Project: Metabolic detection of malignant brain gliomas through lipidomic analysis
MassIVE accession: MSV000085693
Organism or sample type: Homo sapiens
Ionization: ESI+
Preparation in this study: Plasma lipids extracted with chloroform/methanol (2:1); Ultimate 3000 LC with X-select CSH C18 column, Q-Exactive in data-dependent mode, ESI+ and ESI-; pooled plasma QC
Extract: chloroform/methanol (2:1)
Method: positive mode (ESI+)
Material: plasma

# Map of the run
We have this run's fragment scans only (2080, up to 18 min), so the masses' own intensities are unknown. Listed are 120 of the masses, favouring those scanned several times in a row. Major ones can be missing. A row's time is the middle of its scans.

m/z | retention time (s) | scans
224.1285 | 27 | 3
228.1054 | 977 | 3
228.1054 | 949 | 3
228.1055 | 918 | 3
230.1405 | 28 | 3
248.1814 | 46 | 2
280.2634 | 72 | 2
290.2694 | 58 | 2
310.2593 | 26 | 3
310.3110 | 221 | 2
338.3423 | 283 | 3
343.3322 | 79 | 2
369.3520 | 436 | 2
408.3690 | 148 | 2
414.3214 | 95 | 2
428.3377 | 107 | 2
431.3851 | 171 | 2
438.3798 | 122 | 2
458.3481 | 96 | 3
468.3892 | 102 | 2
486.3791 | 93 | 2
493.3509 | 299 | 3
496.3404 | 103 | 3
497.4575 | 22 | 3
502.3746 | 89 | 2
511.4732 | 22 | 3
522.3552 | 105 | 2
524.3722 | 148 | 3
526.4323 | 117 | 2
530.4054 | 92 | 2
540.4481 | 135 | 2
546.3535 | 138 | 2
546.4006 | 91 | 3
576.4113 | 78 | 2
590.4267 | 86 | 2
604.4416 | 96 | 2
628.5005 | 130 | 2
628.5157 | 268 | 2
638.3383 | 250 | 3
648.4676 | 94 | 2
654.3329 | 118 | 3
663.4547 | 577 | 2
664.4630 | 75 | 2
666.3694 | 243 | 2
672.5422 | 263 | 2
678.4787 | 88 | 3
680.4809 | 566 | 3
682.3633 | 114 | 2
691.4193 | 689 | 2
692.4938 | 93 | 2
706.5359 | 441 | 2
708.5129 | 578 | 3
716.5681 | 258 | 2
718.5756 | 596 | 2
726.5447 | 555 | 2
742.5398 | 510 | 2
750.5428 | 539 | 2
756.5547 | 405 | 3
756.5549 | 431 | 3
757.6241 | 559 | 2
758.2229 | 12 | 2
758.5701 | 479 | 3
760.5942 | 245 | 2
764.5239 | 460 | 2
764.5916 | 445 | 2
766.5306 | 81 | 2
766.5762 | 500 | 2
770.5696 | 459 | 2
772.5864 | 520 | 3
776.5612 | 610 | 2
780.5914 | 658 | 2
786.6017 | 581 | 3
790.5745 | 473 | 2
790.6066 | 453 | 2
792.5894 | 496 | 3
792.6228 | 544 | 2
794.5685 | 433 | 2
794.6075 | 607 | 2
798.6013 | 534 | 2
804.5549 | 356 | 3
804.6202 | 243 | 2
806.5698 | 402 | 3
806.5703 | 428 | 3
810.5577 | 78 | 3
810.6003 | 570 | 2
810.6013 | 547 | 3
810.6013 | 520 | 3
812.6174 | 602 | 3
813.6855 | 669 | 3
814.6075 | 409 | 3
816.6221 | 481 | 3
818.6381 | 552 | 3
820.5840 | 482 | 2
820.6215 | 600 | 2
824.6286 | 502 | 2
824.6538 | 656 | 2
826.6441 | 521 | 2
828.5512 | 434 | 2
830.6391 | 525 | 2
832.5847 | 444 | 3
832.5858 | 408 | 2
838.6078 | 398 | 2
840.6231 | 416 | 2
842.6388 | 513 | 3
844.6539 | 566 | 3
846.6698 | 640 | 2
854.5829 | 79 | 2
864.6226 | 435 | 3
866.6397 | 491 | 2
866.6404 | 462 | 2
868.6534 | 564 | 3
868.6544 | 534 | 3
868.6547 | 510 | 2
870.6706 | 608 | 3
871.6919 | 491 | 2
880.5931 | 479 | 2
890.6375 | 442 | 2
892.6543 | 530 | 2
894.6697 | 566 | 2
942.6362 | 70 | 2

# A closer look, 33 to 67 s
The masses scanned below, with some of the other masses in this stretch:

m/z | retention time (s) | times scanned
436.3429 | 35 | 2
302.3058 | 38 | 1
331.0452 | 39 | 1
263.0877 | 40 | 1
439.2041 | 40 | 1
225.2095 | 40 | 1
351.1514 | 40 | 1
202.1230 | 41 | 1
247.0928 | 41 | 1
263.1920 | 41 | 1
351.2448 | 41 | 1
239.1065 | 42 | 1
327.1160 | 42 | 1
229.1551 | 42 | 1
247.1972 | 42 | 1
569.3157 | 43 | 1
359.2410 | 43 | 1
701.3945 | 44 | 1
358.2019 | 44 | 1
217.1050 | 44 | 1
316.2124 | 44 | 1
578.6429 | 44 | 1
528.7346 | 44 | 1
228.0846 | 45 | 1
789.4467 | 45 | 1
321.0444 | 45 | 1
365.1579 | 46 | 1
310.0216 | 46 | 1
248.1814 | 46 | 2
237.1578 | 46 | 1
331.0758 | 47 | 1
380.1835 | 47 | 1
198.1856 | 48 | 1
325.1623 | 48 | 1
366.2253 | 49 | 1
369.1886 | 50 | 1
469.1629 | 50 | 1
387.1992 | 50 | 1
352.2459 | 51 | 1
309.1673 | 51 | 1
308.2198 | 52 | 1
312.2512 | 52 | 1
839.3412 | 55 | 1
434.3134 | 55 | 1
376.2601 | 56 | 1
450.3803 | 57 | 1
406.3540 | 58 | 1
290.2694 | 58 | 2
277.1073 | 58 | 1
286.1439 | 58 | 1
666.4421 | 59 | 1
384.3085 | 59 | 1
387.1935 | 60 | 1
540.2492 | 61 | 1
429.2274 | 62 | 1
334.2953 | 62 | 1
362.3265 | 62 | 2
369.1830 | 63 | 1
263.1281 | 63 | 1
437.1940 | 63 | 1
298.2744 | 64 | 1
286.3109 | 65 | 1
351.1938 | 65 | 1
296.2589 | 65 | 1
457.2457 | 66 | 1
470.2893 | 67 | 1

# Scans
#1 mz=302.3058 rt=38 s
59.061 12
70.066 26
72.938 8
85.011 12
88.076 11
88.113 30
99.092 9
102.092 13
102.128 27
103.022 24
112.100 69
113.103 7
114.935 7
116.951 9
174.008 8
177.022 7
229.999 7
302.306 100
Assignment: Composition C18H40NO2+; not identified further.

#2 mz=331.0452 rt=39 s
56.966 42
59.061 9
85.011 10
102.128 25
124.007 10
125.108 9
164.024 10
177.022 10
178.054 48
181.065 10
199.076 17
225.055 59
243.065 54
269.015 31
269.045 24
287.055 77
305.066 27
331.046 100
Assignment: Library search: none. Formula: undetermined. Fragments with one fitting formula: 125.108 C7H13N2+, 102.128 C6H16N+, 59.061 C2H7N2+.

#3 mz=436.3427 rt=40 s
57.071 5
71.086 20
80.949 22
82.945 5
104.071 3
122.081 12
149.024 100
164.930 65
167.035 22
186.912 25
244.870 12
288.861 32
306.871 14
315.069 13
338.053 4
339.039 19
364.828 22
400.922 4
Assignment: [M+NH4]+ of C26H42O4; a weak lead is Diisononyl phthalate, CC(C)CCCCCCOC(=O)c1ccccc1C(=O)OCCCCCCC(C)C or something close to it. Some main peaks are unassigned, so the spectrum may be mixed.

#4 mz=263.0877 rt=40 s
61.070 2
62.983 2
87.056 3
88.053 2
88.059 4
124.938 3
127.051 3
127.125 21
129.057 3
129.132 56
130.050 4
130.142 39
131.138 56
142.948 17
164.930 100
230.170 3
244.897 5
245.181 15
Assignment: Composition C9H15N2O7+; not identified further. This scan alone may not settle the call. Some main peaks are unassigned, so the spectrum may be mixed.

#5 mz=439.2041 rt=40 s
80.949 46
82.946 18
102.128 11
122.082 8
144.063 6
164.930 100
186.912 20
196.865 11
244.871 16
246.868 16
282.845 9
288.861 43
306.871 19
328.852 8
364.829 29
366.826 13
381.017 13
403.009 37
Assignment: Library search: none. Formula: undetermined. Fragments with one fitting formula: 122.082 C4H12NO3+, 102.128 C6H16N+.

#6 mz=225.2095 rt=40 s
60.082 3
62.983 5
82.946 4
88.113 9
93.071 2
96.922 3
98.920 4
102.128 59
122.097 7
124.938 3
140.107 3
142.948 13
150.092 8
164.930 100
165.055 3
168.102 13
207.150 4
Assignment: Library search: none. Formula: undetermined. Fragments with one fitting formula: 122.097 C8H12N+, 102.128 C6H16N+, 88.113 C5H14N+.

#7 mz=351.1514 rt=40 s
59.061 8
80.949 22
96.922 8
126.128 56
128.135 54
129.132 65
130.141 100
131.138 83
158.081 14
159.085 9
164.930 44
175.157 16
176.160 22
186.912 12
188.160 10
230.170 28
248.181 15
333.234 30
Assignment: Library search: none. Formula: undetermined. Fragments with one fitting formula: 126.128 C8H16N+, 59.061 C2H7N2+.

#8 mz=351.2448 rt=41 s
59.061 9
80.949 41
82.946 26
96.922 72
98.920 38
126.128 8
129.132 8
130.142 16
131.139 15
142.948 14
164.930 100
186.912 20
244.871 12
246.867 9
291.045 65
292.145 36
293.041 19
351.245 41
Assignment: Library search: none. Formula: undetermined. Fragments with one fitting formula: 126.128 C8H16N+, 59.061 C2H7N2+.

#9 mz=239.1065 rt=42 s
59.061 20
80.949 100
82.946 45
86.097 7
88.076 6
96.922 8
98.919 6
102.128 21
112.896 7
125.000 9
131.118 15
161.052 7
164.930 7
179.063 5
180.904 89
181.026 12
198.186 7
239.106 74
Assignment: Best ion formula, uncertain: C8H19N2O4S+. The call may need more than this one scan. Some main peaks are unassigned, so the spectrum may be mixed.

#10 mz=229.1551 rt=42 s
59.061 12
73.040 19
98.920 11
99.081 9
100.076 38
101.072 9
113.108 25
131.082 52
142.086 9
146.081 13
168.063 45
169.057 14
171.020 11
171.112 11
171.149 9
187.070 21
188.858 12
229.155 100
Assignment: C11H21N2O3+; most likely C11H20N2O3 as [M+H]+. No structure assigned. This scan alone may not settle the call.
Peak assignments: 229.155 C11H21N2O3+ (precursor); 146.081 C6H12NO3+ (C5H9N lost); 142.086 C7H12NO2+ (C4H9NO lost); 131.082 C5H11N2O2+ (C6H10O lost); 113.108 C6H13N2+; 101.072 C4H9N2O+; 100.076 C5H10NO+; 99.081 C6H11O+; 73.040 C2H5N2O+; 59.061 C2H7N2+

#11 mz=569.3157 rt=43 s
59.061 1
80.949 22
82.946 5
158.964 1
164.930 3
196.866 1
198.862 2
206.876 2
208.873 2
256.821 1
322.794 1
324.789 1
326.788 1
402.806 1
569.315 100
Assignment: Best ion formula, uncertain: C24H50NaO13+. Another ion of the same compound would help confirm this.

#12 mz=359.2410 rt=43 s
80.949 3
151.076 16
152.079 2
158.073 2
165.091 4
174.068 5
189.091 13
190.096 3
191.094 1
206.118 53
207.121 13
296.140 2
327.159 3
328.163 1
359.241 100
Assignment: Composition C17H36NaO6+; not identified further. Another ion of the same compound would help confirm this.

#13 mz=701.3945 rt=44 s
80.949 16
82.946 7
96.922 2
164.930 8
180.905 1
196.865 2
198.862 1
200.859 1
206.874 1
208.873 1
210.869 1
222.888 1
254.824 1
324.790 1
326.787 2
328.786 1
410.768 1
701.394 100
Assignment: Best ion formula, uncertain: C30H62NaO16+. Another ion of the same compound would help confirm this.

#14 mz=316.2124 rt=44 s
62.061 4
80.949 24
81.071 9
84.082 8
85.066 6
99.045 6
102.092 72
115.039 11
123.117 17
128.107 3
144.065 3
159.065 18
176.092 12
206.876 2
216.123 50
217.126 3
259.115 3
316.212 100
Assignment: Best ion formula, uncertain: C16H30NO5+.
Peak assignments: 316.212 C16H30NO5+ (precursor); 216.123 C10H18NO4+; 176.092 C7H14NO4+; 159.065 C7H11O4+; 144.065 C6H10NO3+; 128.107 C7H14NO+; 123.117 C9H15+; 115.039 C5H7O3+; 102.092 C5H12NO+; 99.045 C5H7O2+; 85.066 C5H9O+; 84.082 C5H10N+; 81.071 C6H9+; 62.061 C2H8NO+
Ranked candidates for C16H29NO5 [M+H]+: COC(=O)CCC(=O)OCCN1C(C)(C)CC(O)CC1(C)C 14%; C=C(CC(=O)OC)OOCCN1C(C)(C)CC(O)CC1(C)C 10%; CC1(C)CC(O)CC(C)(C)N1CCOC(=O)CCCC(=O)O (in silico) 5%; something else 71%

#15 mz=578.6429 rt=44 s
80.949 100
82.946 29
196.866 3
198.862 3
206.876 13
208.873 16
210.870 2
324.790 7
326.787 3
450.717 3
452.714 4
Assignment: Reads as inorganic or metal-containing ion.

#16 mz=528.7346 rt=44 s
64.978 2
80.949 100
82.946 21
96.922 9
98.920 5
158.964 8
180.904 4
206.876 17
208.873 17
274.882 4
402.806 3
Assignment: Reads as inorganic or metal-containing ion.

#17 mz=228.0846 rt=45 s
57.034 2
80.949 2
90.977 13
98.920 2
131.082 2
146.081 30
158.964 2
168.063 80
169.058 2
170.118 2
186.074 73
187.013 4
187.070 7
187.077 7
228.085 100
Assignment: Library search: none. Candidate ion formulas, none certain: C8H15NNaO5+, score 0.16. Losses from the precursor: C2H2O to 186.074, C2H4O2 to 168.063. Fragments with one fitting formula: 146.081 C6H12NO3+.

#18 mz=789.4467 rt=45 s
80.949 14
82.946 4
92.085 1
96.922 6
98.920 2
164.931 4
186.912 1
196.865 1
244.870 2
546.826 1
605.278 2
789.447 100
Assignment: Best ion formula, uncertain: C34H70NaO18+. Another ion of the same compound would help confirm this.

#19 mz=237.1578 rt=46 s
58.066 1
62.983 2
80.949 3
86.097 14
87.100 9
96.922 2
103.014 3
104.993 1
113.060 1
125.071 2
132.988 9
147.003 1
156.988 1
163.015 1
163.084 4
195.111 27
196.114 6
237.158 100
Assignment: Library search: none. Formula: undetermined. Losses from the precursor: C3H6 to 195.111. Fragments with one fitting formula: 86.097 C5H12N+.

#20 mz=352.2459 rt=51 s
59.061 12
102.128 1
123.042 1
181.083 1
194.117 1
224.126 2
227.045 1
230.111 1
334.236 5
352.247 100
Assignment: Composition C18H35NNaO4+; not identified further. Another ion of the same compound would help confirm this.

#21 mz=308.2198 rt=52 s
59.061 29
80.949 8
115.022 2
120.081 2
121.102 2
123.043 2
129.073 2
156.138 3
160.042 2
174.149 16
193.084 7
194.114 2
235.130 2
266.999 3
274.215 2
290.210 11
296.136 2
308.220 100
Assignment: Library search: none. Formula: undetermined. Losses from the precursor: H2O to 290.210. Fragments with one fitting formula: 59.061 C2H7N2+.

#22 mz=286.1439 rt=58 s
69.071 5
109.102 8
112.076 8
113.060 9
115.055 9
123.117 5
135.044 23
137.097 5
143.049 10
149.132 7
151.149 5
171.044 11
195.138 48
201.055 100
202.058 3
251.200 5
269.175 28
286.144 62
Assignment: Composition C17H20NO3+; not identified further. Class: Benzodioxoles.
Peak assignments: 286.144 C17H20NO3+ (precursor); 201.055 C12H9O3+ (C5H11N lost); 171.044 C11H7O2+; 149.132 C11H17+; 143.049 C10H7O+; 137.097 C9H13O+; 135.044 C8H7O2+; 123.117 C9H15+; 115.055 C9H7+; 113.060 C6H9O2+; 112.076 C6H10NO+; 109.102 C8H13+; 69.071 C5H9+

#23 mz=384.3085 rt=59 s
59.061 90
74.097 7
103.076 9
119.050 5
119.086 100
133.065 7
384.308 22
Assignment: [M+Na]+ of C20H43NO4; a weak lead is CCCCCCCCCCCCN(CCOCCO)CCOCCO or something close to it. Class: Organonitrogen compounds. Another ion of the same compound would help confirm this.
Peak assignments: 384.308 C20H43NNaO4+ (precursor); 119.086 C9H11+; 103.076 C5H11O2+; 74.097 C4H12N+

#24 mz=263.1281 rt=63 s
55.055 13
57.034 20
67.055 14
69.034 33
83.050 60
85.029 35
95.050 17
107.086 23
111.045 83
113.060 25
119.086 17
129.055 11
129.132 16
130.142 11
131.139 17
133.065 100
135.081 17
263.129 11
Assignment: Composition C15H19O4+; not identified further.
Peak assignments: 263.129 C15H19O4+ (precursor); 135.081 C9H11O+; 133.065 C9H9O+; 129.055 C6H9O3+; 119.086 C9H11+; 113.060 C6H9O2+; 111.045 C6H7O2+; 107.086 C8H11+; 95.050 C6H7O+; 85.029 C4H5O2+; 83.050 C5H7O+; 69.034 C4H5O+; 67.055 C5H7+; 57.034 C3H5O+; 55.055 C4H7+

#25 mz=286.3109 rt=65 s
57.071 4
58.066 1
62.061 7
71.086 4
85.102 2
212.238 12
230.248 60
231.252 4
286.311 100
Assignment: Composition C18H40NO+; not identified further.
Peak assignments: 286.311 C18H40NO+ (precursor); 230.248 C14H32NO+ (C4H8 lost); 212.238 C14H30N+ (C4H10O lost); 71.086 C5H11+; 62.061 C2H8NO+; 57.071 C4H9+

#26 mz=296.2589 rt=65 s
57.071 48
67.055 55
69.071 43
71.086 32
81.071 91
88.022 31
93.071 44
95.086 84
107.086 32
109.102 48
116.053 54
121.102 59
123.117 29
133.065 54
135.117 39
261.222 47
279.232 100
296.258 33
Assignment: Composition C18H34NO2+; not identified further.
Peak assignments: 296.258 C18H34NO2+ (precursor); 279.232 C18H31O2+ (NH3 lost); 261.222 C18H29O+ (H2O + NH3 lost); 135.117 C10H15+; 133.065 C9H9O+; 123.117 C9H15+; 121.102 C9H13+; 109.102 C8H13+; 107.086 C8H11+; 95.086 C7H11+; 93.071 C7H9+; 81.071 C6H9+; 71.086 C5H11+; 69.071 C5H9+; 67.055 C5H7+; 57.071 C4H9+

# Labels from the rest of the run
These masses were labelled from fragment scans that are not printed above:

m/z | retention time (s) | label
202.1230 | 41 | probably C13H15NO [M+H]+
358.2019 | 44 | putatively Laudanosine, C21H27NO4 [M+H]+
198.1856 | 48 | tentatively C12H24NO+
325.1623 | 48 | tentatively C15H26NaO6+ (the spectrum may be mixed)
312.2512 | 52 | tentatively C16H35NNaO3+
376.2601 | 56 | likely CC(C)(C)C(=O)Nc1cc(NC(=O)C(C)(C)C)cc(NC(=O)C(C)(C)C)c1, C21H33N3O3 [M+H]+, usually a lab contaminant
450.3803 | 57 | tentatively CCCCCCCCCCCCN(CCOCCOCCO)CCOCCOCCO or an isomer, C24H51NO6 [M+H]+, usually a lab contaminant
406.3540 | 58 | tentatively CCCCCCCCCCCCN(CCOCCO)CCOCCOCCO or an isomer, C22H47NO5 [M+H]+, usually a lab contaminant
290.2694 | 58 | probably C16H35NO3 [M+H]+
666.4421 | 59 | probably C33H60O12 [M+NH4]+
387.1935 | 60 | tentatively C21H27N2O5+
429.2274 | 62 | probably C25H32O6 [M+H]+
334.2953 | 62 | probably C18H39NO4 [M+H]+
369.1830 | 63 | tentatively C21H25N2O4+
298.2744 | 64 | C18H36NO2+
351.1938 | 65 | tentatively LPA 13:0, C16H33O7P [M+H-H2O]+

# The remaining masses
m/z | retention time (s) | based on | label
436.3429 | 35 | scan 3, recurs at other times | tentatively Diisononyl phthalate or an isomer, C26H42O4 [M+NH4]+ (the spectrum may be mixed), usually a lab contaminant (perhaps background, or a peak's tail)
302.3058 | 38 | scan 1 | probably C18H40NO2+
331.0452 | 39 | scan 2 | no label
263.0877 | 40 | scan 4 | probably C9H15N2O7+ (the spectrum may be mixed)
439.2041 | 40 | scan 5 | no label
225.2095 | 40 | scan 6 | no label
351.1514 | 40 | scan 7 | no label
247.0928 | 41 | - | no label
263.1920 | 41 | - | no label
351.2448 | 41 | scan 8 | no label
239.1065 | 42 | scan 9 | tentatively C8H19N2O4S+ (the spectrum may be mixed)
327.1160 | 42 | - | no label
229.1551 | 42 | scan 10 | probably C11H20N2O3 [M+H]+
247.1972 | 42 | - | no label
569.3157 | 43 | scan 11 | tentatively C24H50NaO13+
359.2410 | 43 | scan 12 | probably C17H36NaO6+
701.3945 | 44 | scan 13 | tentatively C30H62NaO16+
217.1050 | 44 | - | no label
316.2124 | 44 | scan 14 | tentatively C16H30NO5+
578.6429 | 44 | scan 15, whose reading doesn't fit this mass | no label
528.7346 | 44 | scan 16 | probably an inorganic or metal-containing ion
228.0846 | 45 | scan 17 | no label
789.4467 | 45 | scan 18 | tentatively C34H70NaO18+
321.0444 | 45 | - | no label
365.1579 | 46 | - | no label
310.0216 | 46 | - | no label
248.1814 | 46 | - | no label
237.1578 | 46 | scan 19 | no label
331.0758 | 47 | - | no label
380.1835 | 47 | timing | probably [M+Na]+ of the molecule that gives 358.2019 (putatively Laudanosine)
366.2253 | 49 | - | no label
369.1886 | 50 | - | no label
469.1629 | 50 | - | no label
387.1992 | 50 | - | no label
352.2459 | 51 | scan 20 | probably C18H35NNaO4+
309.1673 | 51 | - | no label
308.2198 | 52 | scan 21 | no label
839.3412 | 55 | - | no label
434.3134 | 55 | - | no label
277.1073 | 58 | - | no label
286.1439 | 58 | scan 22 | C17H20NO3+
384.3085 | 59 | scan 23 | tentatively CCCCCCCCCCCCN(CCOCCO)CCOCCO or an isomer, C20H43NO4 [M+Na]+, usually a lab contaminant
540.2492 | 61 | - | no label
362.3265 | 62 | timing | probably [M+H]+ of the molecule that gives 384.3085 (tentatively CCCCCCCCCCCCN(CCOCCO)CCOCCO or an isomer), usually a lab contaminant
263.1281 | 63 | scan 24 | C15H19O4+
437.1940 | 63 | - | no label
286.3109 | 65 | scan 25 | C18H40NO+
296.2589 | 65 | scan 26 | C18H34NO2+
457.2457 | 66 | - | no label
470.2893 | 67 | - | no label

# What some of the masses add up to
- At 44 s, 2 masses probably come from one molecule, putatively Laudanosine (C21H27NO4): 358.2019 [M+H]+ and 380.1835 [M+Na]+.
- At 59 s, 2 masses probably come from one molecule, tentatively CCCCCCCCCCCCN(CCOCCO)CCOCCO or an isomer (C20H43NO4), usually a lab contaminant: 384.3085 [M+Na]+ and 362.3265 [M+H]+.